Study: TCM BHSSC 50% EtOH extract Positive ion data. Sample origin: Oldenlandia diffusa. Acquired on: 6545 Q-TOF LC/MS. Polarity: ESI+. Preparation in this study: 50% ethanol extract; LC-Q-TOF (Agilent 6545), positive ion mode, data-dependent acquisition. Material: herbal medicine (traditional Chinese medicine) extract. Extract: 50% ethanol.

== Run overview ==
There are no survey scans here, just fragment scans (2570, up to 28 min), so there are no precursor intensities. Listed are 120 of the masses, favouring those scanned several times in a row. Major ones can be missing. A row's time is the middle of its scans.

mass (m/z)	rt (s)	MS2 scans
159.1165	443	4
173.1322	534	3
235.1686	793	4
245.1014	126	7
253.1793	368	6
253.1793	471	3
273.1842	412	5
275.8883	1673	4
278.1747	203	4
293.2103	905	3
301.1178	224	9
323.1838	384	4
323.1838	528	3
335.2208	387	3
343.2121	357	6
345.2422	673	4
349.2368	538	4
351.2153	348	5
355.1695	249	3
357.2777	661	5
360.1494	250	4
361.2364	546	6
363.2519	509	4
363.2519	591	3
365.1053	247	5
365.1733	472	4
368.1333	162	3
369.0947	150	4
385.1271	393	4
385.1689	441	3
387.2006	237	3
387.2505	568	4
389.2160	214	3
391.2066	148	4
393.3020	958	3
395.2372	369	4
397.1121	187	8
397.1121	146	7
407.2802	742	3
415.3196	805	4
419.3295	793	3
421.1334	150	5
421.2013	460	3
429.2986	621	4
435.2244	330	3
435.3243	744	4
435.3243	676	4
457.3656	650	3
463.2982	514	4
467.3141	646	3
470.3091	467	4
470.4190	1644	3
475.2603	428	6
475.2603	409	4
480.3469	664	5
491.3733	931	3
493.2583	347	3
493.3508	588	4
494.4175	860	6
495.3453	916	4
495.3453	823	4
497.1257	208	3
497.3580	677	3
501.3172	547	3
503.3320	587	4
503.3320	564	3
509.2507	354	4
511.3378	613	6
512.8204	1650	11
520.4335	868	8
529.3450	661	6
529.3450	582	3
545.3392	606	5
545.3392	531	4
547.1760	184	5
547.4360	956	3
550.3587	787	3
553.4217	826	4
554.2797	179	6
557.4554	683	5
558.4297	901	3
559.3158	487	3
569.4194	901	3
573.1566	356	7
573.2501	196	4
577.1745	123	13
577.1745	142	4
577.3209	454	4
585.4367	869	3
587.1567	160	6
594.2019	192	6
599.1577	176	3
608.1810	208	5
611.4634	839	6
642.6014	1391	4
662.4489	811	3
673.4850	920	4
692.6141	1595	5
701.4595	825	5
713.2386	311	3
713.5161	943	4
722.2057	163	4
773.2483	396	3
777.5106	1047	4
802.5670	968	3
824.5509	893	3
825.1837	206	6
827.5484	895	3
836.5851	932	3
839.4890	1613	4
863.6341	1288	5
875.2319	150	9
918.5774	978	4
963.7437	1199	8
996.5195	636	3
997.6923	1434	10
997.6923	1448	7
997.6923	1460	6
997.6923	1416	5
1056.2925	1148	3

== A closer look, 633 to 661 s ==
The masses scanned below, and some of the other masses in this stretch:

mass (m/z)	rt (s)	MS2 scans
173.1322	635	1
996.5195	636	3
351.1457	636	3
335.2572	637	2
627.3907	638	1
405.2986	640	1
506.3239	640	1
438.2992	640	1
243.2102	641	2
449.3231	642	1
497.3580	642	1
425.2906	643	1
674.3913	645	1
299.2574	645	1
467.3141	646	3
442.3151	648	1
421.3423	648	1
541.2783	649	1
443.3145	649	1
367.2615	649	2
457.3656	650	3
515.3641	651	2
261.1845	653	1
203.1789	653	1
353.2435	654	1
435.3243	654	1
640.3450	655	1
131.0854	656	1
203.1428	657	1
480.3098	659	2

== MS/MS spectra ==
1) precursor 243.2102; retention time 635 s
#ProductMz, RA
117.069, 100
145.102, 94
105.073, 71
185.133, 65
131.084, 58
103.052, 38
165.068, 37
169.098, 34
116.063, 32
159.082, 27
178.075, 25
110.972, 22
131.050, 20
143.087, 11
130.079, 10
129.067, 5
Tentative composition C18H27+.
Peak formulas, by exact mass:
- m/z 185.133 C14H17+ (C4H10 lost)
- m/z 145.102 C11H13+ (C7H14 lost)
- m/z 131.084 C10H11+ (C8H16 lost)
- m/z 117.069 C9H9+ (C9H18 lost)

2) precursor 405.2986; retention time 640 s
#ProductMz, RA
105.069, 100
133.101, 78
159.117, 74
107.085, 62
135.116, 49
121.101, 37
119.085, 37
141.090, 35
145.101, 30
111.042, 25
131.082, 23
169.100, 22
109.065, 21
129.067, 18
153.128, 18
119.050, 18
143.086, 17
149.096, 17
Tentative composition C25H41O4+.
Peak formulas, by exact mass:
- m/z 169.100 C13H13+
- m/z 159.117 C12H15+
- m/z 149.096 C10H13O+
- m/z 145.101 C11H13+
- m/z 143.086 C11H11+
- m/z 141.090 C8H13O2+
- m/z 135.116 C10H15+
- m/z 133.101 C10H13+
- m/z 121.101 C9H13+
- m/z 119.085 C9H11+
- m/z 119.050 C8H7O+
- m/z 109.065 C7H9O+
- m/z 107.085 C8H11+
- m/z 105.069 C8H9+

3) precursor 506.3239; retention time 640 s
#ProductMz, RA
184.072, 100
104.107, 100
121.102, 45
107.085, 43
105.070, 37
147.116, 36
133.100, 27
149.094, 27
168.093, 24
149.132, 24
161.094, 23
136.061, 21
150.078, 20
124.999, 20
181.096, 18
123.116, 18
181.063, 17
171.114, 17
[M+H]+ of LPC 17:2, C25H48NO7P (rule-based lipid annotation).
Peak formulas, by exact mass:
- m/z 184.072 C5H15NO4P+
- m/z 181.063 C13H9O+
- m/z 161.094 C11H13O+
- m/z 149.132 C11H17+
- m/z 149.094 C10H13O+
- m/z 147.116 C11H15+
- m/z 136.061 C4H10NO4+
- m/z 133.100 C10H13+
- m/z 124.999 C2H6O4P+
- m/z 123.116 C9H15+
- m/z 121.102 C9H13+
- m/z 107.085 C8H11+
- m/z 105.070 C8H9+
- m/z 104.107 C5H14NO+

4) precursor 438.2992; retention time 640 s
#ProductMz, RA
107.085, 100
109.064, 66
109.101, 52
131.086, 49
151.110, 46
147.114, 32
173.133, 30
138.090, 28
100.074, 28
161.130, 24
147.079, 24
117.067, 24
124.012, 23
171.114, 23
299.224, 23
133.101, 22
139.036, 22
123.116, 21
Low-mass fragments fit 173.133 C13H17+, 133.101 C10H13+, 131.086 C10H11+, 123.116 C9H15+, 109.101 C8H13+. Formula: undetermined. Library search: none.

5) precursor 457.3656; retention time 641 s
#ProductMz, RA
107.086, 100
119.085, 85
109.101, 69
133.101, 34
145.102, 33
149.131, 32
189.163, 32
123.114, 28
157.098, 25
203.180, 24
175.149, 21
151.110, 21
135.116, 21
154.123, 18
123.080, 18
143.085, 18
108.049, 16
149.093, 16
Composition C30H49O3+; not identified further.
Peak formulas, by exact mass:
- m/z 203.180 C15H23+
- m/z 189.163 C14H21+
- m/z 175.149 C13H19+
- m/z 151.110 C10H15O+
- m/z 149.131 C11H17+
- m/z 145.102 C11H13+
- m/z 143.085 C11H11+
- m/z 135.116 C10H15+
- m/z 133.101 C10H13+
- m/z 123.080 C8H11O+
- m/z 119.085 C9H11+
- m/z 109.101 C8H13+
- m/z 107.086 C8H11+

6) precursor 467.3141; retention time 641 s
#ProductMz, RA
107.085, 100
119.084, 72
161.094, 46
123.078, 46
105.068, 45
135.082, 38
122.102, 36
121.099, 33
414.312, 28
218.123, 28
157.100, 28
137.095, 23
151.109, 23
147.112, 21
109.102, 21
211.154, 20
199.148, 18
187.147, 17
Tentative composition C30H43O4+.
Peak formulas, by exact mass:
- m/z 199.148 C15H19+
- m/z 187.147 C14H19+
- m/z 161.094 C11H13O+
- m/z 157.100 C12H13+
- m/z 137.095 C9H13O+
- m/z 121.099 C9H13+
- m/z 119.084 C9H11+
- m/z 109.102 C8H13+
- m/z 107.085 C8H11+
- m/z 105.068 C8H9+

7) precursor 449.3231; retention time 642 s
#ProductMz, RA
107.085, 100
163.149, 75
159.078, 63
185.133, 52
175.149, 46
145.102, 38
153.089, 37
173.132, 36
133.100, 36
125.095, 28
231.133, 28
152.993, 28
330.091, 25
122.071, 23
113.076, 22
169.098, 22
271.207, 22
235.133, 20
Low-mass fragments fit 173.132 C13H17+, 163.149 C12H19+, 145.102 C11H13+, 133.100 C10H13+, 107.085 C8H11+. Formula: undetermined. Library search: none.

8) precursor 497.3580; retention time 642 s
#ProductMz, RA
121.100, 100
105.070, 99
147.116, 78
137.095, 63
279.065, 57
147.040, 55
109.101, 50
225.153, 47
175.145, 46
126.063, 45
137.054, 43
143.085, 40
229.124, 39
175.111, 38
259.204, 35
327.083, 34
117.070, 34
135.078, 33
Low-mass fragments fit 117.070 C9H9+, 109.101 C8H13+, 105.070 C8H9+. Formula: undetermined. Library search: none.

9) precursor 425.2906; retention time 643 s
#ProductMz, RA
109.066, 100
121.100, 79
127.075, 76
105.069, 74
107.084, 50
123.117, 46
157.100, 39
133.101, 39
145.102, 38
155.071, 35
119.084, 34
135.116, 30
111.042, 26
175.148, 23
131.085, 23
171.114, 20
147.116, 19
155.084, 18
Ranked ion formulas (unconfirmed): C24H41O6+ 0.61. Assuming C24H41O6+: assigned product ions: 175.148 C13H19+, 157.100 C12H13+, 155.084 C12H11+, 155.071 C8H11O3+, 147.116 C11H15+, 145.102 C11H13+, 135.116 C10H15+, 133.101 C10H13+, 131.085 C10H11+, 127.075 C7H11O2+, 123.117 C9H15+, 121.100 C9H13+, 119.084 C9H11+, 109.066 C7H9O+, 107.084 C8H11+, 105.069 C8H9+. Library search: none.

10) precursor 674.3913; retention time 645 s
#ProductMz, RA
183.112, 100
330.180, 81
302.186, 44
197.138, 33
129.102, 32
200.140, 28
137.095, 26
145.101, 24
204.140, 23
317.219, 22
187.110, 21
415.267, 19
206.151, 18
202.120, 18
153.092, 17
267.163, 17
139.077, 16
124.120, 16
Low-mass fragments fit 153.092 C9H13O2+, 145.101 C11H13+. Formula: undetermined. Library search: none.

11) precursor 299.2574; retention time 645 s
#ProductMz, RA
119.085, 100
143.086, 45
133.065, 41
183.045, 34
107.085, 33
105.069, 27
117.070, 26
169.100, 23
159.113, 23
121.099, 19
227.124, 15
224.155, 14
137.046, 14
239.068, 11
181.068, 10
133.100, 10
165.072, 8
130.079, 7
Tentative composition C18H35O3+.

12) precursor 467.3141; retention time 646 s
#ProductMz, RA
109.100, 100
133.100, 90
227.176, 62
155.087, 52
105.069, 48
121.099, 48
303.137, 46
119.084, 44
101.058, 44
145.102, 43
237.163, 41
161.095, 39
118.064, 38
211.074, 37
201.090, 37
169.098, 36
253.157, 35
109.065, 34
Tentative composition C30H43O4+.
Peak formulas, by exact mass:
- m/z 253.157 C18H21O+
- m/z 237.163 C18H21+
- m/z 211.074 C14H11O2+
- m/z 201.090 C13H13O2+
- m/z 161.095 C11H13O+
- m/z 145.102 C11H13+
- m/z 133.100 C10H13+
- m/z 121.099 C9H13+
- m/z 119.084 C9H11+
- m/z 109.100 C8H13+
- m/z 109.065 C7H9O+
- m/z 105.069 C8H9+
- m/z 101.058 C5H9O2+

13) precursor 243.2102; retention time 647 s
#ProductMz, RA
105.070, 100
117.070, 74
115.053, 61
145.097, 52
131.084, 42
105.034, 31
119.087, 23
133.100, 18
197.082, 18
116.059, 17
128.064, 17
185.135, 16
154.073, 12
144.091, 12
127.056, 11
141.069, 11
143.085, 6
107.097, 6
Tentative composition C18H27+.
Peak formulas, by exact mass:
- m/z 143.085 C11H11+ (C7H16 lost)
- m/z 133.100 C10H13+ (C8H14 lost)
- m/z 131.084 C10H11+ (C8H16 lost)
- m/z 117.070 C9H9+ (C9H18 lost)
- m/z 115.053 C9H7+ (C9H20 lost)
- m/z 105.070 C8H9+ (C10H18 lost)

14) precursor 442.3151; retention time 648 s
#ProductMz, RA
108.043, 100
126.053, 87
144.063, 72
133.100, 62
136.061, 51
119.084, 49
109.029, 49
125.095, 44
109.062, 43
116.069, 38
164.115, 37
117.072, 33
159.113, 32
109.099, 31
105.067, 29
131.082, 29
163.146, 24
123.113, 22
Tentative composition C24H44NO6+.

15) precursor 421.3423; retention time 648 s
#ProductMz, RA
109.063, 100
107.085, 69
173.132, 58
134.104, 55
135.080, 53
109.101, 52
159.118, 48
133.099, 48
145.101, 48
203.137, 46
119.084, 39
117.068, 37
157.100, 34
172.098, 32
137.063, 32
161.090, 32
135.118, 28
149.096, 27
Tentative composition C30H45O+. A better scan would help confirm this.
Peak formulas, by exact mass:
- m/z 173.132 C13H17+
- m/z 157.100 C12H13+
- m/z 149.096 C10H13O+
- m/z 145.101 C11H13+
- m/z 135.080 C9H11O+
- m/z 133.099 C10H13+
- m/z 119.084 C9H11+
- m/z 117.068 C9H9+
- m/z 109.101 C8H13+
- m/z 109.063 C7H9O+
- m/z 107.085 C8H11+

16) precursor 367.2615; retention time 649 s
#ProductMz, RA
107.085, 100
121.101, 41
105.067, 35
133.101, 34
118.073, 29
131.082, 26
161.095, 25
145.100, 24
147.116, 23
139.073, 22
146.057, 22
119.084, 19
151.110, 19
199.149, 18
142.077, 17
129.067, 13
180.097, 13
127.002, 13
Tentative composition C23H36NaO2+. Another ion of the same compound would help confirm this.
Peak formulas, by exact mass:
- m/z 199.149 C15H19+ (C8H17NaO2 lost)
- m/z 161.095 C11H13O+
- m/z 151.110 C10H15O+
- m/z 147.116 C11H15+
- m/z 145.100 C11H13+
- m/z 139.073 C6H12NaO2+
- m/z 133.101 C10H13+
- m/z 121.101 C9H13+
- m/z 119.084 C9H11+
- m/z 107.085 C8H11+

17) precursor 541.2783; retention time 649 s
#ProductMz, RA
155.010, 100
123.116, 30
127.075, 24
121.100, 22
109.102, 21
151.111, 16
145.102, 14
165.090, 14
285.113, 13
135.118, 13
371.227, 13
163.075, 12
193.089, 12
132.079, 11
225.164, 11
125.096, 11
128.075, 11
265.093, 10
Ranked ion formulas (unconfirmed): C24H46O11P+ 0.76. The first would be C24H45O11P as [M+H]+. Assuming C24H46O11P+: assigned ions: 285.113 C17H17O4+, 265.093 C10H17O8+, 225.164 C17H21+, 165.090 C10H13O2+, 163.075 C10H11O2+, 155.010 C3H8O5P+, 151.111 C10H15O+, 145.102 C11H13+, 127.075 C7H11O2+, 125.096 C8H13O+, 123.116 C9H15+, 121.100 C9H13+, 109.102 C8H13+. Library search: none.

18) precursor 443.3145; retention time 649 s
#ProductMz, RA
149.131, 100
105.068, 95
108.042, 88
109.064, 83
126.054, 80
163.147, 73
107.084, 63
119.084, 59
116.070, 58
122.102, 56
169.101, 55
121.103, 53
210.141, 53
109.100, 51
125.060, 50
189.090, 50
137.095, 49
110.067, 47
Tentative composition C28H43O4+.
Peak formulas, by exact mass:
- m/z 189.090 C12H13O2+
- m/z 169.101 C13H13+
- m/z 163.147 C12H19+
- m/z 149.131 C11H17+
- m/z 137.095 C9H13O+
- m/z 125.060 C7H9O2+
- m/z 119.084 C9H11+
- m/z 109.100 C8H13+
- m/z 109.064 C7H9O+
- m/z 107.084 C8H11+

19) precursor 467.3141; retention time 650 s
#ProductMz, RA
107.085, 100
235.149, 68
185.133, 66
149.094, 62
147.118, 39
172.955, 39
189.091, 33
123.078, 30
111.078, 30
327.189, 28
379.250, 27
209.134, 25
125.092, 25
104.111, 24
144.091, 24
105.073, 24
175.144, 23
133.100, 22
Tentative composition C30H43O4+.
Peak formulas, by exact mass:
- m/z 235.149 C18H19+
- m/z 189.091 C12H13O2+
- m/z 185.133 C14H17+
- m/z 149.094 C10H13O+
- m/z 147.118 C11H15+
- m/z 133.100 C10H13+
- m/z 107.085 C8H11+

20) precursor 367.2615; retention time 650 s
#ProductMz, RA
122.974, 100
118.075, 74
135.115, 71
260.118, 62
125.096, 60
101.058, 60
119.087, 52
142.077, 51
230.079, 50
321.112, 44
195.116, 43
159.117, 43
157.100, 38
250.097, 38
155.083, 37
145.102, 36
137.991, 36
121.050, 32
Tentative composition C23H36NaO2+. Another ion of the same compound would help confirm this.
Peak formulas, by exact mass:
- m/z 195.116 C15H15+
- m/z 159.117 C12H15+
- m/z 157.100 C12H13+
- m/z 145.102 C11H13+
- m/z 125.096 C8H13O+
- m/z 101.058 C5H9O2+

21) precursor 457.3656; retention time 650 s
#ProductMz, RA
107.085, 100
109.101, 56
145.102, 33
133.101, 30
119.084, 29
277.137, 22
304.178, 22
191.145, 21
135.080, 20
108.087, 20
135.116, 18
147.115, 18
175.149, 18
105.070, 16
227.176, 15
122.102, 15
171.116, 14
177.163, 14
Composition C30H49O3+; not identified further.
Peak formulas, by exact mass:
- m/z 177.163 C13H21+
- m/z 175.149 C13H19+
- m/z 171.116 C13H15+
- m/z 147.115 C11H15+
- m/z 145.102 C11H13+
- m/z 135.116 C10H15+
- m/z 135.080 C9H11O+
- m/z 133.101 C10H13+
- m/z 119.084 C9H11+
- m/z 109.101 C8H13+
- m/z 107.085 C8H11+
- m/z 105.070 C8H9+

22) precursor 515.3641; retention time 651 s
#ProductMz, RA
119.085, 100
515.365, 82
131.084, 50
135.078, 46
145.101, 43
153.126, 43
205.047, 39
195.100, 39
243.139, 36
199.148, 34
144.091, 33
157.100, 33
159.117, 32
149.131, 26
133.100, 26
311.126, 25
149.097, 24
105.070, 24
Low-mass fragments fit 159.117 C12H15+, 145.101 C11H13+, 133.100 C10H13+, 119.085 C9H11+, 105.070 C8H9+. Formula: undetermined. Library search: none.

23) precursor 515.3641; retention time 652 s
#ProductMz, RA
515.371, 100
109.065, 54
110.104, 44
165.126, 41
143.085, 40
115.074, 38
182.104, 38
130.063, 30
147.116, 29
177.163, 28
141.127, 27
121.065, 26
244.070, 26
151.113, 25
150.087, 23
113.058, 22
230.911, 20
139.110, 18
Formula: undetermined. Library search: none.

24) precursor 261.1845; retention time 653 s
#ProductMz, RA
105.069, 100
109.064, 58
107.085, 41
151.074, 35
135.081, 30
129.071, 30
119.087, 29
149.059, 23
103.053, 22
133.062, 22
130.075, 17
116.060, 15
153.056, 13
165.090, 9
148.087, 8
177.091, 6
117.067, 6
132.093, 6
Tentative composition C17H25O2+.
Candidates for C17H24O2 [M+H]+, with the chance of each:
- C#CCCC1OC1(C)CCC=C(C)CCC=CC=O 11%
- something else 89%
Peak formulas, by exact mass:
- m/z 177.091 C11H13O2+ (C6H12 lost)
- m/z 165.090 C10H13O2+ (C7H12 lost)
- m/z 151.074 C9H11O2+ (C8H14 lost)
- m/z 149.059 C9H9O2+ (C8H16 lost)
- m/z 135.081 C9H11O+ (C8H14O lost)
- m/z 109.064 C7H9O+ (C10H16O lost)
- m/z 107.085 C8H11+ (C9H14O2 lost)
- m/z 105.069 C8H9+ (C9H16O2 lost)
- m/z 103.053 C8H7+ (C9H18O2 lost)

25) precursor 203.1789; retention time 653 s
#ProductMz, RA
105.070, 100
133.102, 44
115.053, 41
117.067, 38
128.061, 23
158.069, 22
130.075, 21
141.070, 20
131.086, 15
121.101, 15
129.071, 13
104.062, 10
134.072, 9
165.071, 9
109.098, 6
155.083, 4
Composition C15H23+; not identified further. Much of the strong signal is not assigned to this ion.

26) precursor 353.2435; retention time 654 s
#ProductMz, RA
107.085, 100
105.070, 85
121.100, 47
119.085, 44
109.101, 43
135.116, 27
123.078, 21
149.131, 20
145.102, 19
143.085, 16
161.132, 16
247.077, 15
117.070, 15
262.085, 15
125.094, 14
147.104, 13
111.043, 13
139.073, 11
Low-mass fragments fit 161.132 C12H17+, 145.102 C11H13+, 143.085 C11H11+, 117.070 C9H9+, 109.101 C8H13+, 105.070 C8H9+. Formula: undetermined. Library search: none.

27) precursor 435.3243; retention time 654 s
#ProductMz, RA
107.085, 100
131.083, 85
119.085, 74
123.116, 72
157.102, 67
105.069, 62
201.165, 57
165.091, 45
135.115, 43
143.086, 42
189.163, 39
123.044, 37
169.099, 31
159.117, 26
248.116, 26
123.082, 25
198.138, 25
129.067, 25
Tentative composition C30H43O2+.
Peak formulas, by exact mass:
- m/z 201.165 C15H21+
- m/z 189.163 C14H21+
- m/z 169.099 C13H13+
- m/z 165.091 C10H13O2+
- m/z 159.117 C12H15+
- m/z 143.086 C11H11+
- m/z 123.116 C9H15+
- m/z 123.044 C7H7O2+
- m/z 119.085 C9H11+
- m/z 107.085 C8H11+
- m/z 105.069 C8H9+

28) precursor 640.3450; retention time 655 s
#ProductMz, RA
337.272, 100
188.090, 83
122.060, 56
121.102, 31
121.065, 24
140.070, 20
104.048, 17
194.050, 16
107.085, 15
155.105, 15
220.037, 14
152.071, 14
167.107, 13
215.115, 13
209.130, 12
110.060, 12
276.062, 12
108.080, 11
Low-mass fragments fit 152.071 C8H10NO2+, 121.065 C8H9O+. Formula: undetermined. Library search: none.

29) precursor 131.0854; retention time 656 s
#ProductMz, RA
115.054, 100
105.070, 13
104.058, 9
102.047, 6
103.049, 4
Composition C10H11+; not identified further.
Peak formulas, by exact mass:
- m/z 115.054 C9H7+ (CH4 lost)
- m/z 105.070 C8H9+ (C2H2 lost)

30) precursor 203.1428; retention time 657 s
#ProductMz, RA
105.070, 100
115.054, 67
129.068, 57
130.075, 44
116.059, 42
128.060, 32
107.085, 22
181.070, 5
Composition C14H19O+; not identified further.
Peak formulas, by exact mass:
- m/z 129.068 C10H9+ (C4H10O lost)
- m/z 115.054 C9H7+ (C5H12O lost)
- m/z 107.085 C8H11+ (C6H8O lost)
- m/z 105.070 C8H9+ (C6H10O lost)

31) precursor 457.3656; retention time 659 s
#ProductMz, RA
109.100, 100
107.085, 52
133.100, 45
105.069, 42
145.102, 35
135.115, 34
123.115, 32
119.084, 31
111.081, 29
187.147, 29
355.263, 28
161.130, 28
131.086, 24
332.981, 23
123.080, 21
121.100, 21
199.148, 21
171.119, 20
Composition C30H49O3+; not identified further.
Peak formulas, by exact mass:
- m/z 355.263 C24H35O2+ (C6H14O lost)
- m/z 199.148 C15H19+
- m/z 187.147 C14H19+
- m/z 161.130 C12H17+
- m/z 145.102 C11H13+
- m/z 135.115 C10H15+
- m/z 133.100 C10H13+
- m/z 131.086 C10H11+
- m/z 123.115 C9H15+
- m/z 123.080 C8H11O+
- m/z 121.100 C9H13+
- m/z 119.084 C9H11+
- m/z 111.081 C7H11O+
- m/z 109.100 C8H13+
- m/z 107.085 C8H11+
- m/z 105.069 C8H9+

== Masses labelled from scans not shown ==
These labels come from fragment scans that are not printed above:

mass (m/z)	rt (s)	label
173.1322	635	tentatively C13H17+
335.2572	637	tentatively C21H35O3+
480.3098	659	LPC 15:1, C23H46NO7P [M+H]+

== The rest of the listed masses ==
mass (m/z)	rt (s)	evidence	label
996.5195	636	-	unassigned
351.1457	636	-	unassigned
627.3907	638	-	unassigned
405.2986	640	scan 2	tentatively C25H41O4+
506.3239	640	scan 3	LPC 17:2, C25H48NO7P [M+H]+
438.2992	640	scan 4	unassigned
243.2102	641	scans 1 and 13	tentatively C18H27+
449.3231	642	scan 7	unassigned
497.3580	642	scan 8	unassigned
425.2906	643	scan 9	unassigned
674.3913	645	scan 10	unassigned
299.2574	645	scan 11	tentatively C18H35O3+
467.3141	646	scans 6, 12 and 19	tentatively C30H43O4+
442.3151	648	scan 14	tentatively C24H44NO6+
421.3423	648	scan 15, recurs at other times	tentatively C30H45O+ (perhaps background, or a peak's tail)
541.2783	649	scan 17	unassigned
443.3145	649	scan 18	tentatively C28H43O4+
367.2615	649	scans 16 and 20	tentatively C23H36NaO2+
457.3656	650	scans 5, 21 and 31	C30H49O3+
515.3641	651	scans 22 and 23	unassigned
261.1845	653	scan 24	tentatively C17H25O2+
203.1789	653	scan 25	probably C15H23+ (the spectrum may be mixed)
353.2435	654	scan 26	unassigned
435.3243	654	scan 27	tentatively C30H43O2+
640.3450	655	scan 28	unassigned
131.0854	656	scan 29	C10H11+
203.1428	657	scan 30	C14H19O+